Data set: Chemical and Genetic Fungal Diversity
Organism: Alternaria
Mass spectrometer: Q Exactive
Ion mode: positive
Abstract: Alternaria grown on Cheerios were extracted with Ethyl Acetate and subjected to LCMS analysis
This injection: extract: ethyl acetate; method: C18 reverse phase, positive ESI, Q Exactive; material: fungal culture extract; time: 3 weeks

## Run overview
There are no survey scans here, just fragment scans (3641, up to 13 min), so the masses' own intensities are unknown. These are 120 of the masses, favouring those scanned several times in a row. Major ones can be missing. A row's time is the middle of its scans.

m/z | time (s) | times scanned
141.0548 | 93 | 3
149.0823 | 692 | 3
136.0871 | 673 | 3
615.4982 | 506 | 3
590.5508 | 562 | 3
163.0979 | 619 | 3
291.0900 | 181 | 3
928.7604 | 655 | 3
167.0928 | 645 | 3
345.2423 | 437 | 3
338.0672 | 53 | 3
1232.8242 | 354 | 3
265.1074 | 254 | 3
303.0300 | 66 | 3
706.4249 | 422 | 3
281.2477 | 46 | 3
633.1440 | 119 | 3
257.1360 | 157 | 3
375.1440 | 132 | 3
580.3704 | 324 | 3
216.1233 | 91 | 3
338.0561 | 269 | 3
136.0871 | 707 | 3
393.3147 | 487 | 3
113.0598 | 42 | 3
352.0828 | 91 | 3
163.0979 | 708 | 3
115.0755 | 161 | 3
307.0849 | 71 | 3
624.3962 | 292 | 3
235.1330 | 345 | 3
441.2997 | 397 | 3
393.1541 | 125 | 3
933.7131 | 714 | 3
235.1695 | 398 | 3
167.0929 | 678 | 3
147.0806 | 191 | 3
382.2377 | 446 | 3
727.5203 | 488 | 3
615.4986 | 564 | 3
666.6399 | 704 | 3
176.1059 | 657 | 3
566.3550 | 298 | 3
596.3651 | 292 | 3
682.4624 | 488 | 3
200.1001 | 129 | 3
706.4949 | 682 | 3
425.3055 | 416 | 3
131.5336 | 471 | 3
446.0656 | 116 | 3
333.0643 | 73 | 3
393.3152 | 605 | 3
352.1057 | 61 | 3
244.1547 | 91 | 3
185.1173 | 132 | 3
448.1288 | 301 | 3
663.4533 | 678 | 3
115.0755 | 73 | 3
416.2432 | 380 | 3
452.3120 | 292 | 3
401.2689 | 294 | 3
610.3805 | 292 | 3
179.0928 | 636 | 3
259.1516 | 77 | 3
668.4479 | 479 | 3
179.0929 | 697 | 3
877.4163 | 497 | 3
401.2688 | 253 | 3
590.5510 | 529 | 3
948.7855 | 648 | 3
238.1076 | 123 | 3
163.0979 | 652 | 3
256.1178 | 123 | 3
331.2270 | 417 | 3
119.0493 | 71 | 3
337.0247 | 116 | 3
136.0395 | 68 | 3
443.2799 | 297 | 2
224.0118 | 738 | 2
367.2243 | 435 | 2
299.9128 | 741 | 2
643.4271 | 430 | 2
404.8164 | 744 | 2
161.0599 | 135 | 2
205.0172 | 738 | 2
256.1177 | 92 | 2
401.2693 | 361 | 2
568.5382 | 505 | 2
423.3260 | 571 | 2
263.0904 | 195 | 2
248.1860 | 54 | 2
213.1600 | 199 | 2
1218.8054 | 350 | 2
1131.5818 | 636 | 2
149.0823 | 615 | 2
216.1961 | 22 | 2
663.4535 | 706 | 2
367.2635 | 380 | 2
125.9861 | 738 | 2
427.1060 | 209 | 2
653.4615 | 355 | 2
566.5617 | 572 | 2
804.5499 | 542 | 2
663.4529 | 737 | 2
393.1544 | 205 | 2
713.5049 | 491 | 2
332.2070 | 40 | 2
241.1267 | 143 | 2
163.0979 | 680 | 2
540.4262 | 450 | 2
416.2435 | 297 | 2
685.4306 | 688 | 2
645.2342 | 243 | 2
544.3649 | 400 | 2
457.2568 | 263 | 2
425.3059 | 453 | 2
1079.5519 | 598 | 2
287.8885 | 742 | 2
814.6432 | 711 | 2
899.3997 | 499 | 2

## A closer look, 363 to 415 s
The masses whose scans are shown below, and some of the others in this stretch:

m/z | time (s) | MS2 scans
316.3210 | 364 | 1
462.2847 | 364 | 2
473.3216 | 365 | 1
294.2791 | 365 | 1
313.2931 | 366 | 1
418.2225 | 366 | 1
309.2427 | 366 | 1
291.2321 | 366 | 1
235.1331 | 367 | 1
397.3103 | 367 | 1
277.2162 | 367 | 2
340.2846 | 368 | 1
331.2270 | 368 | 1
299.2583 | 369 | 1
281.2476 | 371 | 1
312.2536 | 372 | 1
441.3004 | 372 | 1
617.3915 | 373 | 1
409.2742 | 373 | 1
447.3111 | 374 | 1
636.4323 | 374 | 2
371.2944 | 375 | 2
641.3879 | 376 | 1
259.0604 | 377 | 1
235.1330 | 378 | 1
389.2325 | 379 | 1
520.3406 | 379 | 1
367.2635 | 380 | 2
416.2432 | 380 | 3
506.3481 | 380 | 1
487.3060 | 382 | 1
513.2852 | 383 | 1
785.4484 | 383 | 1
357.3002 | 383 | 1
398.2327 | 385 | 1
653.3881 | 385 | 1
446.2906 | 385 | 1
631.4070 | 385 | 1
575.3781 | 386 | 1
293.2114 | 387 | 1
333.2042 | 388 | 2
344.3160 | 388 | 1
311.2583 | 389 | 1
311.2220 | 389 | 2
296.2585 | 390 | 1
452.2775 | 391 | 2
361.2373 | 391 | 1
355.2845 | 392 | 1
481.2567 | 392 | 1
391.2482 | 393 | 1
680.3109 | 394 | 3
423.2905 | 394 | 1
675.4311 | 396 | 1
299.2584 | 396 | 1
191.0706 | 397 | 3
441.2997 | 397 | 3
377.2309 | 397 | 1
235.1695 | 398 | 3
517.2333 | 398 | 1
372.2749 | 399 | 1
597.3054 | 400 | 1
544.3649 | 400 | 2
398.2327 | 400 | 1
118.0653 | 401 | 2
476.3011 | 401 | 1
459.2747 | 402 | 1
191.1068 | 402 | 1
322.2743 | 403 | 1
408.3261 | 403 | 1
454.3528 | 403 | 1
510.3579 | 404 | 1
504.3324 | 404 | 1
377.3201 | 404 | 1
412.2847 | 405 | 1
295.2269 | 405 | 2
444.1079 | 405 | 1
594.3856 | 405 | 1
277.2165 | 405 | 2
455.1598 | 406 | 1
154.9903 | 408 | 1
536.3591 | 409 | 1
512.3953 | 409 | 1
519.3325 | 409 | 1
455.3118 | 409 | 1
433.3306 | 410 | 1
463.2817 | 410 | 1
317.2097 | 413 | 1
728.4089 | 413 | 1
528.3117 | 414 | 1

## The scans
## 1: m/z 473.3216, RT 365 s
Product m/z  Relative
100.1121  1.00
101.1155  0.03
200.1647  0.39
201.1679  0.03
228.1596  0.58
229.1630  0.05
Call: The ion is C24H45N2O7+.
Peak formulas, by exact mass: 100.1121 C6H14N+; 200.1647 C11H22NO2+; 228.1596 C12H22NO3+

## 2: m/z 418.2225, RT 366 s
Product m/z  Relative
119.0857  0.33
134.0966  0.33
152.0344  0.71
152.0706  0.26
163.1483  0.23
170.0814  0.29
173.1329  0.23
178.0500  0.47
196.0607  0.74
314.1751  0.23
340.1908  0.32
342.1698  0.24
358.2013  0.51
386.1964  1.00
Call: The ion is C23H32NO6+.
Peak formulas, by exact mass: 119.0857 C9H11+; 134.0966 C9H12N+; 152.0344 C7H6NO3+; 152.0706 C8H10NO2+; 163.1483 C12H19+; 170.0814 C8H12NO3+; 173.1329 C13H17+; 178.0500 C9H8NO3+; 196.0607 C9H10NO4+; 314.1751 C19H24NO3+; 340.1908 C21H26NO3+ (loss of C2H6O3); 342.1698 C20H24NO4+ (loss of C3H8O2); 358.2013 C21H28NO4+ (loss of C2H4O2); 386.1964 C22H28NO5+ (loss of CH4O)

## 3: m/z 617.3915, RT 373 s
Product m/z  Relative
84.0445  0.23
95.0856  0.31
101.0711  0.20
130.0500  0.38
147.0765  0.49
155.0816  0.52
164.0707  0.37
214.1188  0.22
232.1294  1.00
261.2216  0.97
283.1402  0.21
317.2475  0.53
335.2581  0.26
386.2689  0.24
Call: Likely formula C33H52N4O7 ([M+H]+, ion C33H53N4O7+).
Peak formulas, by exact mass: 84.0445 C4H6NO+; 95.0856 C7H11+; 101.0711 C4H9N2O+; 130.0500 C5H8NO3+; 147.0765 C5H11N2O3+; 155.0816 C7H11N2O2+; 164.0707 C9H10NO2+; 214.1188 C9H16N3O3+; 232.1294 C9H18N3O4+; 261.2216 C18H29O+; 283.1402 C12H19N4O4+; 317.2475 C21H33O2+; 335.2581 C21H35O3+; 386.2689 C24H36NO3+

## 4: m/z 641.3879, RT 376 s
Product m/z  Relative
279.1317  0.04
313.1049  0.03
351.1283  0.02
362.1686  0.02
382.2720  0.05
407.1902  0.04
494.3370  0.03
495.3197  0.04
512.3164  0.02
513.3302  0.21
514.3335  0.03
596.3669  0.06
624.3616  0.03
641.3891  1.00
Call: Likely formula C33H54N4O7 ([M+Na]+, ion C33H54N4NaO7+).
Peak formulas, by exact mass: 279.1317 C12H20N2NaO4+; 351.1283 C13H20N4NaO6+; 362.1686 C16H25N3NaO5+; 382.2720 C23H37NNaO2+; 407.1902 C17H28N4NaO6+; 596.3669 C32H51N3NaO6+ (loss of CH3NO); 624.3616 C33H51N3NaO7+ (loss of NH3); 641.3891 C33H54N4NaO7+ (precursor)

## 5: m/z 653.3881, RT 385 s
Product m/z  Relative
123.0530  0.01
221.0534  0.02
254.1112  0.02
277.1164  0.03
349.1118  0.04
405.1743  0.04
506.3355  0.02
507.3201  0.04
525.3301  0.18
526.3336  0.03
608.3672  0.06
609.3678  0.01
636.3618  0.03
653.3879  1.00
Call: Likely formula C34H54N4O7 ([M+Na]+, ion C34H54N4NaO7+).
Peak formulas, by exact mass: 123.0530 C4H8N2NaO+; 221.0534 C8H10N2NaO4+; 254.1112 C9H17N3NaO4+; 277.1164 C12H18N2NaO4+; 349.1118 C13H18N4NaO6+; 405.1743 C17H26N4NaO6+; 506.3355 C29H45N3NaO3+; 608.3672 C33H51N3NaO6+ (loss of CH3NO); 636.3618 C34H51N3NaO7+ (loss of NH3); 653.3879 C34H54N4NaO7+ (precursor)

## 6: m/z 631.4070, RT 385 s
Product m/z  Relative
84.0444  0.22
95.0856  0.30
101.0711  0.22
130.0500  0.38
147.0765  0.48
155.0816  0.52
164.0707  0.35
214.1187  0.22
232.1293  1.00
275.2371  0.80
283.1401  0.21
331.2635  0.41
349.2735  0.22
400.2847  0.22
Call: Comes out with scan 5, and the two masses fit one molecule, C34H54N4O7, as [M+Na]+ there and [M+H]+ here. So this ion is probably C34H55N4O7+.
Ranked candidates for C34H54N4O7 [M+H]+: C=C1NC(=O)C(C)C(CCC(C)C(=O)C=CC(C)=CCCC(C)CCCC)OC(=O)C(CCC(N)=O)NC(=O)C(C)CNC1=O (in silico), p=0.13; something else, p=0.87
Peak formulas, by exact mass: 84.0444 C4H6NO+; 95.0856 C7H11+; 101.0711 C4H9N2O+; 130.0500 C5H8NO3+; 147.0765 C5H11N2O3+; 155.0816 C7H11N2O2+; 164.0707 C9H10NO2+; 214.1187 C9H16N3O3+; 232.1293 C9H18N3O4+; 275.2371 C19H31O+; 283.1401 C12H19N4O4+; 331.2635 C22H35O2+; 349.2735 C22H37O3+; 400.2847 C25H38NO3+

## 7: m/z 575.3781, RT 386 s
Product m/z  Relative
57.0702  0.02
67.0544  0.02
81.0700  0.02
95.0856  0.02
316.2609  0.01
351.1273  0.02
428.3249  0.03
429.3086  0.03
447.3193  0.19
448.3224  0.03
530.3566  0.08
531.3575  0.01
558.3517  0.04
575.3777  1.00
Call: Likely formula C29H52N4O6 ([M+Na]+, ion C29H52N4NaO6+).
Peak formulas, by exact mass: 57.0702 C4H9+; 67.0544 C5H7+; 81.0700 C6H9+; 95.0856 C7H11+; 351.1273 C13H20N4NaO6+; 428.3249 C24H43N3NaO2+; 530.3566 C28H49N3NaO5+ (loss of CH3NO); 558.3517 C29H49N3NaO6+ (loss of NH3); 575.3777 C29H52N4NaO6+ (precursor)

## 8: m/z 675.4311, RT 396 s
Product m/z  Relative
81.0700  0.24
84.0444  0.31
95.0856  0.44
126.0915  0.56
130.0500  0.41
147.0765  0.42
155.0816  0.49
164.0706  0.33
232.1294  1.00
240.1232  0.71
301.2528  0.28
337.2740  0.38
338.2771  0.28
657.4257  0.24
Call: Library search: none. Formula: undetermined. By mass alone: 155.0816 C7H11N2O2+, 147.0765 C5H11N2O3+, 130.0500 C5H8NO3+, 126.0915 C7H12NO+, 95.0856 C7H11+, 84.0444 C4H6NO+, 81.0700 C6H9+. Possible markers: 84.0444 (glutamate or glutamine fragment).

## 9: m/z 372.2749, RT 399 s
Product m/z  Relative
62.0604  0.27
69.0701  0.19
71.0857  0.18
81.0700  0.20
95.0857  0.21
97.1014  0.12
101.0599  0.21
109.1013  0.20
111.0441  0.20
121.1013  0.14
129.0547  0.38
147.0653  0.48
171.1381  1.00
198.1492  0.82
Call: Ion formula probably C20H38NO5+.
Peak formulas, by exact mass: 69.0701 C5H9+; 71.0857 C5H11+; 81.0700 C6H9+; 95.0857 C7H11+; 97.1014 C7H13+; 101.0599 C5H9O2+; 109.1013 C8H13+; 111.0441 C6H7O2+; 121.1013 C9H13+; 129.0547 C6H9O3+; 147.0653 C6H11O4+; 171.1381 C10H19O2+; 198.1492 C11H20NO2+

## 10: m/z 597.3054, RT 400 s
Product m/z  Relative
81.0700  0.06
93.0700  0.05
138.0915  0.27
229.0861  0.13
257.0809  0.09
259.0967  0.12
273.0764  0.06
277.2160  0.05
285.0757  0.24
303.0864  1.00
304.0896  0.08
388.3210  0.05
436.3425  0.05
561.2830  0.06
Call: The ion is C34H45O9+.
Peak formulas, by exact mass: 81.0700 C6H9+; 93.0700 C7H9+; 229.0861 C14H13O3+; 257.0809 C15H13O4+; 259.0967 C15H15O4+; 273.0764 C15H13O5+; 277.2160 C18H29O2+; 285.0757 C16H13O5+; 303.0864 C16H15O6+; 561.2830 C34H41O7+ (loss of 2 H2O)

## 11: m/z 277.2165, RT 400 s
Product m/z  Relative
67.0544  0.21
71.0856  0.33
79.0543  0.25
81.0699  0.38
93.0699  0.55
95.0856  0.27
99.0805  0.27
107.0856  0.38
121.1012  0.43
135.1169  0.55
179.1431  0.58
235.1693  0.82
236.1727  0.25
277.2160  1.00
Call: The ion is C18H29O2+.
Peak formulas, by exact mass: 67.0544 C5H7+; 71.0856 C5H11+; 79.0543 C6H7+; 81.0699 C6H9+; 93.0699 C7H9+; 95.0856 C7H11+; 99.0805 C6H11O+; 107.0856 C8H11+; 121.1012 C9H13+; 135.1169 C10H15+; 179.1431 C12H19O+ (loss of C6H10O); 235.1693 C15H23O2+ (loss of C3H6); 277.2160 C18H29O2+ (precursor)

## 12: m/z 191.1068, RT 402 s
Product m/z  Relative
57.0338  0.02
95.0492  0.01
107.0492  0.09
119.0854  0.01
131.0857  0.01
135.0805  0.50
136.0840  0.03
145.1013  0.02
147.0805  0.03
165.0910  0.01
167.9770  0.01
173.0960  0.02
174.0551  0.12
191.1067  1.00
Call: The ion is C12H15O2+.
Peak formulas, by exact mass: 57.0338 C3H5O+; 107.0492 C7H7O+ (loss of C5H8O); 135.0805 C9H11O+ (loss of C3H4O); 147.0805 C10H11O+ (loss of C2H4O); 191.1067 C12H15O2+ (precursor)

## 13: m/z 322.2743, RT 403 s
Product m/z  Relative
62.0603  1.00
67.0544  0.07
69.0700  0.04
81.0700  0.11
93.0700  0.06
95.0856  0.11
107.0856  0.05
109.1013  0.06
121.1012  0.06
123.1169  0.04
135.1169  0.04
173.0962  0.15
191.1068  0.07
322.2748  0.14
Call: Tentatively the lipid NAE 18:3 (C20H35NO2, [M+H]+).
Peak formulas, by exact mass: 62.0603 C2H8NO+; 67.0544 C5H7+; 81.0700 C6H9+; 93.0700 C7H9+; 95.0856 C7H11+; 107.0856 C8H11+; 109.1013 C8H13+; 121.1012 C9H13+; 173.0962 C12H13O+; 322.2748 C20H36NO2+ (precursor)

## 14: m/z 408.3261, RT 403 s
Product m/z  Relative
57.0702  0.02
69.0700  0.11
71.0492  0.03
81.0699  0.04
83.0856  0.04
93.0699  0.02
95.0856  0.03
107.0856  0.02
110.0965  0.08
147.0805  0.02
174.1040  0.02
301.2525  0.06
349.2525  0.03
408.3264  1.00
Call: Ion formula probably C28H42NO+.
Peak formulas, by exact mass: 57.0702 C4H9+; 69.0700 C5H9+; 71.0492 C4H7O+; 81.0699 C6H9+; 83.0856 C6H11+; 93.0699 C7H9+; 95.0856 C7H11+; 107.0856 C8H11+; 110.0965 C7H12N+; 147.0805 C10H11O+; 174.1040 C12H14O+•; 301.2525 C21H33O+; 349.2525 C25H33O+ (loss of C3H9N); 408.3264 C28H42NO+ (precursor)

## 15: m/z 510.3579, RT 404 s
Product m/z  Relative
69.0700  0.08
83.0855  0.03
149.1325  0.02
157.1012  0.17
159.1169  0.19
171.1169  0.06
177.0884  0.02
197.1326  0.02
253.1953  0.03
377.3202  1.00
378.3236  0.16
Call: Ion formula probably C32H48NO4+.
Peak formulas, by exact mass: 69.0700 C5H9+; 157.1012 C12H13+; 159.1169 C12H15+; 171.1169 C13H15+; 377.3202 C28H41+

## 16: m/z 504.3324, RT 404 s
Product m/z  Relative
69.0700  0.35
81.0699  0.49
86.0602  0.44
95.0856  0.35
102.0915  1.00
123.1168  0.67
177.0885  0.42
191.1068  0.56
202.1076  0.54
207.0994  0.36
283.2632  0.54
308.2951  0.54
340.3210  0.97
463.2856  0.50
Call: Ion formula probably C29H46NO6+. A better scan would help confirm this.
Peak formulas, by exact mass: 69.0700 C5H9+; 81.0699 C6H9+; 86.0602 C4H8NO+; 95.0856 C7H11+; 102.0915 C5H12NO+; 123.1168 C9H15+; 191.1068 C12H15O2+; 202.1076 C9H16NO4+; 283.2632 C18H35O2+; 308.2951 C20H38NO+; 340.3210 C21H42NO2+

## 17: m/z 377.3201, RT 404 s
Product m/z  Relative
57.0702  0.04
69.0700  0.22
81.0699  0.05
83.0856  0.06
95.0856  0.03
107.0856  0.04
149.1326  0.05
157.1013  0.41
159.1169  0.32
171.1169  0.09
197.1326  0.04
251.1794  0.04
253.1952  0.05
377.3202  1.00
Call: The ion is C28H41+.
Ranked candidates for C28H44O2 [M+H-2H2O]+: CC1=C(C=CC2=CCCC3(C)C2CCC3C(C)C=CC(C)C(C)C)CC(O)CC1O, p=0.06; CC(C)C(C)C=CC(C)C1CCC2C3=C(CCC21C)C1(C)CCC(O)CC1(O)C=C3 (in silico), p=0.05; something else, p=0.89
Peak formulas, by exact mass: 57.0702 C4H9+; 69.0700 C5H9+; 81.0699 C6H9+; 83.0856 C6H11+; 95.0856 C7H11+; 107.0856 C8H11+; 149.1326 C11H17+; 157.1013 C12H13+; 159.1169 C12H15+; 171.1169 C13H15+; 197.1326 C15H17+; 251.1794 C19H23+; 253.1952 C19H25+; 377.3202 C28H41+ (precursor)

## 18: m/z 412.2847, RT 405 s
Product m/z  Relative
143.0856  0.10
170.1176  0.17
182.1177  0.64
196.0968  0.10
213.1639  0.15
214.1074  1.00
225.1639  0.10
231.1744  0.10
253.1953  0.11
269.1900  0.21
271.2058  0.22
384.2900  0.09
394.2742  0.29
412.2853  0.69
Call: Likely formula C26H37NO3 ([M+H]+, ion C26H38NO3+). Likely class: Prenol lipids.
Peak formulas, by exact mass: 143.0856 C11H11+; 170.1176 C9H16NO2+; 182.1177 C10H16NO2+; 196.0968 C10H14NO3+; 213.1639 C16H21+; 225.1639 C17H21+; 231.1744 C16H23O+; 253.1953 C19H25+; 269.1900 C19H25O+; 271.2058 C19H27O+; 384.2900 C25H38NO2+ (loss of CO); 394.2742 C26H36NO2+ (loss of H2O); 412.2853 C26H38NO3+ (precursor)

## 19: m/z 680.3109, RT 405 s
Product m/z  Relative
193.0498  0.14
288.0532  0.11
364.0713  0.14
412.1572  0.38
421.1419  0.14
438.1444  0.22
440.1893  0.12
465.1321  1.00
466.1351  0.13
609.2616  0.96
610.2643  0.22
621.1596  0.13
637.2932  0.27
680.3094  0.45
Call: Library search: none. Formula: undetermined.

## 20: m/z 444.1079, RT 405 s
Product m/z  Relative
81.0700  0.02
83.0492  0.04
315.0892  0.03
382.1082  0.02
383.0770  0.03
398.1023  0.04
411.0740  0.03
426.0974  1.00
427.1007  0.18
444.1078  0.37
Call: Likely formula C25H17NO7 ([M+H]+, ion C25H18NO7+).
Ranked candidates for C25H17NO7 [M+H]+: COc1ccc2c3c(n(-c4ccc(O)c(C(=O)O)c4)c(=O)c2c1OC)-c1ccccc1C3=O, p=0.35; something else, p=0.65
Peak formulas, by exact mass: 83.0492 C5H7O+; 398.1023 C24H16NO5+ (loss of CH2O2); 426.0974 C25H16NO6+ (loss of H2O); 444.1078 C25H18NO7+ (precursor)

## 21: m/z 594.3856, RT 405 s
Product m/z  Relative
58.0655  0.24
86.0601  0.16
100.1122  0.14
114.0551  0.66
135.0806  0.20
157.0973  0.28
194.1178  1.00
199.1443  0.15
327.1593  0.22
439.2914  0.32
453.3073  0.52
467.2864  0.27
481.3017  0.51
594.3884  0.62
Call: Likely formula C30H51N5O7 ([M+H]+, ion C30H52N5O7+). Likely class: Peptidomimetics.
Ranked candidates for C30H51N5O7 [M+H]+: Destruxin B, CCC(C)C1N=C(O)C2CCCN2C(=O)C(CC(C)C)OC(=O)CCN=C(O)C(C)N(C)C(=O)C(C(C)C)N(C)C1=O, p=0.10; Bursaphelocide-B, CCC(C)C1N=C(O)C2CCCN2C(=O)C(C(C)CC)OC(=O)CCN=C(O)C(C)N(C)C(=O)C(C(C)C)N(C)C1=O, p=0.05; something else, p=0.85
Peak formulas, by exact mass: 58.0655 C3H8N+; 86.0601 C4H8NO+; 100.1122 C6H14N+; 114.0551 C5H8NO2+; 135.0806 C9H11O+; 157.0973 C7H13N2O2+; 194.1178 C11H16NO2+; 199.1443 C10H19N2O2+; 439.2914 C22H39N4O5+; 453.3073 C23H41N4O5+; 467.2864 C23H39N4O6+; 481.3017 C24H41N4O6+; 594.3884 C30H52N5O7+ (precursor)

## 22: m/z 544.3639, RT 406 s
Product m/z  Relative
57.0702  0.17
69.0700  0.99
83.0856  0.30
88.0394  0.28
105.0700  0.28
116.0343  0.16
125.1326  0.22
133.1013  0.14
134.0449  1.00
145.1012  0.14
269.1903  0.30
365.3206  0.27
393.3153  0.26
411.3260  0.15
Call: Ion formula probably C32H50NO6+. Another ion of the same compound would help confirm this.
Peak formulas, by exact mass: 57.0702 C4H9+; 69.0700 C5H9+; 83.0856 C6H11+; 88.0394 C3H6NO2+; 105.0700 C8H9+; 116.0343 C4H6NO3+; 125.1326 C9H17+; 133.1013 C10H13+; 134.0449 C4H8NO4+; 145.1012 C11H13+; 269.1903 C19H25O+; 365.3206 C27H41+; 393.3153 C28H41O+; 411.3260 C28H43O2+

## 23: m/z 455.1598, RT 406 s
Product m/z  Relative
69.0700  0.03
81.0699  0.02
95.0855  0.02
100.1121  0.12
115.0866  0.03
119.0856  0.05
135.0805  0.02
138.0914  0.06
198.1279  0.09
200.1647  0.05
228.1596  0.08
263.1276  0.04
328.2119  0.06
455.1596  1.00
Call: Ion formula probably C24H29ClNaO5+. A better scan would help confirm this.

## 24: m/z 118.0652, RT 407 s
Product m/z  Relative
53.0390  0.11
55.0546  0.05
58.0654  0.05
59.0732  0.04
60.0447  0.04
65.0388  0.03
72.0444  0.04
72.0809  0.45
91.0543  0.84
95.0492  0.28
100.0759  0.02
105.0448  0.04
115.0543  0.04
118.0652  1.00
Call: Ion formula probably C8H8N+. Likely class: Benzene and substituted derivatives.
Peak formulas, by exact mass: 53.0390 C4H5+ (loss of C4H3N); 91.0543 C7H7+ (loss of HCN); 118.0652 C8H8N+ (precursor)

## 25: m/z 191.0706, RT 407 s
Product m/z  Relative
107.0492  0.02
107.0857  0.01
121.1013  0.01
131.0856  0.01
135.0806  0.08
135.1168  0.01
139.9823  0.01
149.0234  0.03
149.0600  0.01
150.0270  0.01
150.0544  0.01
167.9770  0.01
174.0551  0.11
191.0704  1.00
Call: Likely calcium adduct ion: CaC5H15N2O3+.

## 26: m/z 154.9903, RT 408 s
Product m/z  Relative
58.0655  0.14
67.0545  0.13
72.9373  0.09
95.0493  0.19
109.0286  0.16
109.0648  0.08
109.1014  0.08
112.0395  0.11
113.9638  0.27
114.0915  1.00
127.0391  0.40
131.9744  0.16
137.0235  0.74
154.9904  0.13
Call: Likely iron adduct ion: FeC4H7N2O+. A better scan would help confirm this.

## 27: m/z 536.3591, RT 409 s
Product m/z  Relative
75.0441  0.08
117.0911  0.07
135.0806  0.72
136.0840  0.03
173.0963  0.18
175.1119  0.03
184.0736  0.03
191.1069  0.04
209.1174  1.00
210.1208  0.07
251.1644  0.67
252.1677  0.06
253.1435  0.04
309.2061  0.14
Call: Likely formula C30H46O7 ([M+NH4]+, ion C30H50NO7+). Likely class: Benzene and substituted derivatives.
Peak formulas, by exact mass: 75.0441 C3H7O2+; 117.0911 C6H13O2+; 135.0806 C9H11O+; 173.0963 C12H13O+; 191.1069 C12H15O2+; 209.1174 C12H17O3+; 251.1644 C15H23O3+; 309.2061 C18H29O4+

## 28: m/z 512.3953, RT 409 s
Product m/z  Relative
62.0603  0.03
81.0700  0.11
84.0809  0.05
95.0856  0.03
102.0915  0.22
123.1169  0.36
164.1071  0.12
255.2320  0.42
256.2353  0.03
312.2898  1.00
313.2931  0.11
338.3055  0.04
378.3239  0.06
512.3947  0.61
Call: Likely formula C29H53NO6 ([M+H]+, ion C29H54NO6+).
Ranked candidates for C29H53NO6 [M+H]+: CCCCCCCCCCCCCC(=O)OCCN1C(C)(C)CC(OC(=O)CCC(=O)O)CC1(C)C (in silico), p=0.17; something else, p=0.83
Peak formulas, by exact mass: 81.0700 C6H9+; 84.0809 C5H10N+; 102.0915 C5H12NO+; 123.1169 C9H15+; 164.1071 C10H14NO+; 255.2320 C16H31O2+; 312.2898 C19H38NO2+; 338.3055 C21H40NO2+; 512.3947 C29H54NO6+ (precursor)

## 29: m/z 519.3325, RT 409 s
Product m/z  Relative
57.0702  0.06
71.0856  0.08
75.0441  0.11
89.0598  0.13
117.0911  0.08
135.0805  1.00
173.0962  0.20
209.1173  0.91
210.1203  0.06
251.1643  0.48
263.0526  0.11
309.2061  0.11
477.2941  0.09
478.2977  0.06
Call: Comes out with scan 27, and the two masses fit one molecule, C30H46O7, as [M+NH4]+ there and [M+H]+ here. That would make the ion C30H47O7+.
Peak formulas, by exact mass: 57.0702 C4H9+; 71.0856 C5H11+; 75.0441 C3H7O2+; 117.0911 C6H13O2+; 135.0805 C9H11O+; 173.0962 C12H13O+; 209.1173 C12H17O3+; 251.1643 C15H23O3+; 309.2061 C18H29O4+

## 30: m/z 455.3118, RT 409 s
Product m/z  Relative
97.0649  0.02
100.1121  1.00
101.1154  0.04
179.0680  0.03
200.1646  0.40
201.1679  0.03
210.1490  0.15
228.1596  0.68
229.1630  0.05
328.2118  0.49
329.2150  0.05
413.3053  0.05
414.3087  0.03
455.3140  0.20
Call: The ion is C27H44NaO4+. Another ion of the same compound would help confirm this. Much of the strong signal is not assigned to this ion.

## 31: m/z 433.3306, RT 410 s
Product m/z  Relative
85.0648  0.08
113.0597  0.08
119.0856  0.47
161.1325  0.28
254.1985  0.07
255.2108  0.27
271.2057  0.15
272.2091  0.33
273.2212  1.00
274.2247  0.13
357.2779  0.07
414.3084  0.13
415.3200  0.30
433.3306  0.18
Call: Tentatively Barbourgenin, CC1C2C(CC3C4CCC5CC(O)CCC5(C)C4CCC32C)OC12CCC(CO)CO2 or a related isomer (C27H44O4, [M+H]+).
Peak formulas, by exact mass: 85.0648 C5H9O+; 113.0597 C6H9O2+; 119.0856 C9H11+; 161.1325 C12H17+; 255.2108 C19H27+; 271.2057 C19H27O+; 273.2212 C19H29O+; 357.2779 C24H37O2+ (loss of C3H8O2); 415.3200 C27H43O3+ (loss of H2O); 433.3306 C27H45O4+ (precursor)

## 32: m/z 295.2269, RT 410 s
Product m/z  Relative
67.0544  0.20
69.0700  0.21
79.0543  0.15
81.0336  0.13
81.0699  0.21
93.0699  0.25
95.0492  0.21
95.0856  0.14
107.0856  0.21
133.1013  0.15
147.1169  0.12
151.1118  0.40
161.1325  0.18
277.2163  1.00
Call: Tentatively the lipid FA 18:3;O (C18H30O3, [M+H]+).
Peak formulas, by exact mass: 67.0544 C5H7+; 69.0700 C5H9+; 79.0543 C6H7+; 81.0336 C5H5O+; 81.0699 C6H9+; 93.0699 C7H9+; 95.0492 C6H7O+; 95.0856 C7H11+; 107.0856 C8H11+; 133.1013 C10H13+; 147.1169 C11H15+; 151.1118 C10H15O+; 161.1325 C12H17+; 277.2163 C18H29O2+ (loss of H2O)

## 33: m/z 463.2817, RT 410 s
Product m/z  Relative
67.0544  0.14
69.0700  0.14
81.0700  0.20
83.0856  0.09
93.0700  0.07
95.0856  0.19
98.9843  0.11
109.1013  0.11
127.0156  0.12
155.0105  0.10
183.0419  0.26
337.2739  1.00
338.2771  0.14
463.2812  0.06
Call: Tentatively CCCCCC=CCC=CCCCCCCCC(=O)OCC(O)COP(=O)(O)OCC or a related isomer (C23H43O7P, [M+H]+). Likely class: Glycerophospholipids.
Peak formulas, by exact mass: 67.0544 C5H7+; 69.0700 C5H9+; 81.0700 C6H9+; 83.0856 C6H11+; 93.0700 C7H9+; 95.0856 C7H11+; 98.9843 H4O4P+; 109.1013 C8H13+; 127.0156 C2H8O4P+; 155.0105 C3H8O5P+; 183.0419 C5H12O5P+; 337.2739 C21H37O3+; 463.2812 C23H44O7P+ (precursor)

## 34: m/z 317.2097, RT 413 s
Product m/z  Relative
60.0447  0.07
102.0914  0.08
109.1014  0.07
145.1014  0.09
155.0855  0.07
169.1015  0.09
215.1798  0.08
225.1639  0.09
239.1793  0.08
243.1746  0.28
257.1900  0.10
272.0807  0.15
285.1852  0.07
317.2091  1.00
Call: Ion formula probably C18H30NaO3+. The call may need more than this one scan.
Peak formulas, by exact mass: 109.1014 C8H13+; 145.1014 C11H13+; 155.0855 C12H11+; 169.1015 C13H13+; 215.1798 C16H23+; 225.1639 C17H21+; 239.1793 C18H23+; 243.1746 C17H23O+; 257.1900 C18H25O+; 317.2091 C18H30NaO3+ (precursor)

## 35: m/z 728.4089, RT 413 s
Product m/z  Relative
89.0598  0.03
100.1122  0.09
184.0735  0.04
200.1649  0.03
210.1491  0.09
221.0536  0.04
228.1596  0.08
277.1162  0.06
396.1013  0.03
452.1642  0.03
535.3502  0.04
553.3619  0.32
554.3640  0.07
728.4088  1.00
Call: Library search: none. Formula: undetermined. By mass alone: 100.1122 C6H14N+, 89.0598 C4H9O2+.

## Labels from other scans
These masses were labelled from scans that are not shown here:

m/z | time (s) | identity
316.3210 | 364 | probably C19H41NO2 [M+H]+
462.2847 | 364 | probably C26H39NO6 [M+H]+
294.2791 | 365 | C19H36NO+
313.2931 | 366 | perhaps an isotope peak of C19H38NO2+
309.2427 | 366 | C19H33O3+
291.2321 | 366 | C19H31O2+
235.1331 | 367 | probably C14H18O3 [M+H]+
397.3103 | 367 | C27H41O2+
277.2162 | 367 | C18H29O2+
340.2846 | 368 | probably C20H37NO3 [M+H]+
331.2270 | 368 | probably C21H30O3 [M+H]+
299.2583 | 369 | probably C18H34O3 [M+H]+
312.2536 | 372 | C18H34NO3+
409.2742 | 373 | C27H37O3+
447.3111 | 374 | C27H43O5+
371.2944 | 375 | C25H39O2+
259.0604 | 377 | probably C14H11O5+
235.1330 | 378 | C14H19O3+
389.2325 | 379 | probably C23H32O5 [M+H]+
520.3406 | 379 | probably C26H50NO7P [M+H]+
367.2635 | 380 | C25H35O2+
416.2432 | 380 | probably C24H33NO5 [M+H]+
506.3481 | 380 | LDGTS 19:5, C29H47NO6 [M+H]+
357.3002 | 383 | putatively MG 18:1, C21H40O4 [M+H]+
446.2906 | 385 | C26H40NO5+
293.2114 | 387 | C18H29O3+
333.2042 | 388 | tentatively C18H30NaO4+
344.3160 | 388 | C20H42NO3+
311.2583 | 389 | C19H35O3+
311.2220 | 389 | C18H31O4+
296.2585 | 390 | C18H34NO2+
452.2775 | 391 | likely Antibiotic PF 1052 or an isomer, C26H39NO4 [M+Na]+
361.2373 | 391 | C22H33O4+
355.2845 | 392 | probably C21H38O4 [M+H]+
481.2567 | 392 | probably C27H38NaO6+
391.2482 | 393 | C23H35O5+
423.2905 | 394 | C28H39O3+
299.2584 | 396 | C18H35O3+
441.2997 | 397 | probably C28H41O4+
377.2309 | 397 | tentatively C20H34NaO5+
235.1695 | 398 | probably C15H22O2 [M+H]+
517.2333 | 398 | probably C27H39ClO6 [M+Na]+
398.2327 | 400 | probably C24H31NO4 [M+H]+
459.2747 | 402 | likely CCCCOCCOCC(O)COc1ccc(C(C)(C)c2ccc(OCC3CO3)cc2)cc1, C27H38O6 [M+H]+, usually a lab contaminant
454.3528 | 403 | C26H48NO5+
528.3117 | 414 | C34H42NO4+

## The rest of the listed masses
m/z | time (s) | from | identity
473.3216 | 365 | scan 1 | C24H45N2O7+
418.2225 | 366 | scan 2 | C23H32NO6+
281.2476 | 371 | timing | probably [M+H-H2O]+ of the molecule that gives 299.2583 (C18H34O3)
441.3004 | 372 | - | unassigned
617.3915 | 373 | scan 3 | probably C33H52N4O7 [M+H]+
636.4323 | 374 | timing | probably [M+NH4]+ of the molecule that gives 641.3879 (C33H54N4O7)
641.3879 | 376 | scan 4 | probably C33H54N4O7 [M+Na]+
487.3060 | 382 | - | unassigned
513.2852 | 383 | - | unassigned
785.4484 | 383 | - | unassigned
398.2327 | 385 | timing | probably [M+H-H2O]+ of the molecule that gives 416.2432 (C24H33NO5)
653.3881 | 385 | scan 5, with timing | probably [M+Na]+ of the molecule that gives 631.4070 (C34H54N4O7)
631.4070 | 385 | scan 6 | probably C34H54N4O7 [M+H]+
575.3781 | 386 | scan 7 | probably C29H52N4O6 [M+Na]+
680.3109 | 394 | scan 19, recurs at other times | unassigned (perhaps background, or a peak's tail)
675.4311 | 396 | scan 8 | unassigned
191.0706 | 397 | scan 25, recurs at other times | probably a calcium adduct ion (perhaps background, or a peak's tail)
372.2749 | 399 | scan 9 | tentatively C20H38NO5+
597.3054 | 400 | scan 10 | C34H45O9+
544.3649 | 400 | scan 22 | tentatively C32H50NO6+
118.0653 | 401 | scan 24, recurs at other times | tentatively C8H8N+ (perhaps background, or a peak's tail)
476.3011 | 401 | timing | probably [M+NH4]+ of the molecule that gives 459.2747 (C27H38O6), usually a lab contaminant
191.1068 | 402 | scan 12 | C12H15O2+
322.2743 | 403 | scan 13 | tentatively NAE 18:3, C20H35NO2 [M+H]+
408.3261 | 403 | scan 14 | tentatively C28H42NO+
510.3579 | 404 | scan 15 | tentatively C32H48NO4+
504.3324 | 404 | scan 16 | tentatively C29H46NO6+
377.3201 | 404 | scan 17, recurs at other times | C28H41+ (perhaps background, or a peak's tail)
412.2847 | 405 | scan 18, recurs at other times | probably C26H37NO3 [M+H]+ (perhaps background, or a peak's tail)
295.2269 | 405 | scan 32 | tentatively FA 18:3;O, C18H30O3 [M+H]+
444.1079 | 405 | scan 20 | probably C25H17NO7 [M+H]+
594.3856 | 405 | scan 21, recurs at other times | probably C30H51N5O7 [M+H]+ (perhaps background, or a peak's tail)
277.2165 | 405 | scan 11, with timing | probably [M+H-H2O]+ of the molecule that gives 295.2269 (tentatively FA 18:3;O)
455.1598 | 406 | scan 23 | tentatively C24H29ClNaO5+
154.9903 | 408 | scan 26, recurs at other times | probably an iron adduct ion (perhaps background, or a peak's tail)
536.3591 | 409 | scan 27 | probably C30H46O7 [M+NH4]+
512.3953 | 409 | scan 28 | probably C29H53NO6 [M+H]+
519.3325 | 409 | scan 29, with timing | probably [M+H]+ of the molecule that gives 536.3591 (C30H46O7)
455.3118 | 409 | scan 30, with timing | probably [M+Na]+ of the molecule that gives 433.3306 (tentatively Barbourgenin or an isomer)
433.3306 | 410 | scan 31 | tentatively Barbourgenin or an isomer, C27H44O4 [M+H]+
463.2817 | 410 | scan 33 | tentatively CCCCCC=CCC=CCCCCCCCC(=O)OCC(O)COP(=O)(O)OCC or an isomer, C23H43O7P [M+H]+
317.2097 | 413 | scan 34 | tentatively C18H30NaO3+
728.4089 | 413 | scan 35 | unassigned

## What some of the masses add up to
- At 369 s, 2 masses probably come from one molecule, C18H34O3: 299.2583 [M+H]+ and 281.2476 [M+H-H2O]+.
- At 376 s, 2 masses probably come from one molecule, C33H54N4O7: 641.3879 [M+Na]+ and 636.4323 [M+NH4]+.
- At 380 s, 2 masses probably come from one molecule, C24H33NO5: 416.2432 [M+H]+ and 398.2327 [M+H-H2O]+.
- At 385 s, 2 masses probably come from one molecule, C34H54N4O7: 631.4070 [M+H]+ and 653.3881 [M+Na]+.
- At 402 s, 2 masses probably come from one molecule, likely CCCCOCCOCC(O)COc1ccc(C(C)(C)c2ccc(OCC3CO3)cc2)cc1 (C27H38O6), usually a lab contaminant: 459.2747 [M+H]+ and 476.3011 [M+NH4]+.
- At 405 s, 2 masses probably come from one molecule, tentatively FA 18:3;O (C18H30O3): 295.2269 [M+H]+ and 277.2165 [M+H-H2O]+.
- At 409 s, 2 masses probably come from one molecule, C30H46O7: 536.3591 [M+NH4]+ and 519.3325 [M+H]+.
- At 410 s, 2 masses probably come from one molecule, tentatively Barbourgenin or an isomer (C27H44O4): 433.3306 [M+H]+ and 455.3118 [M+Na]+.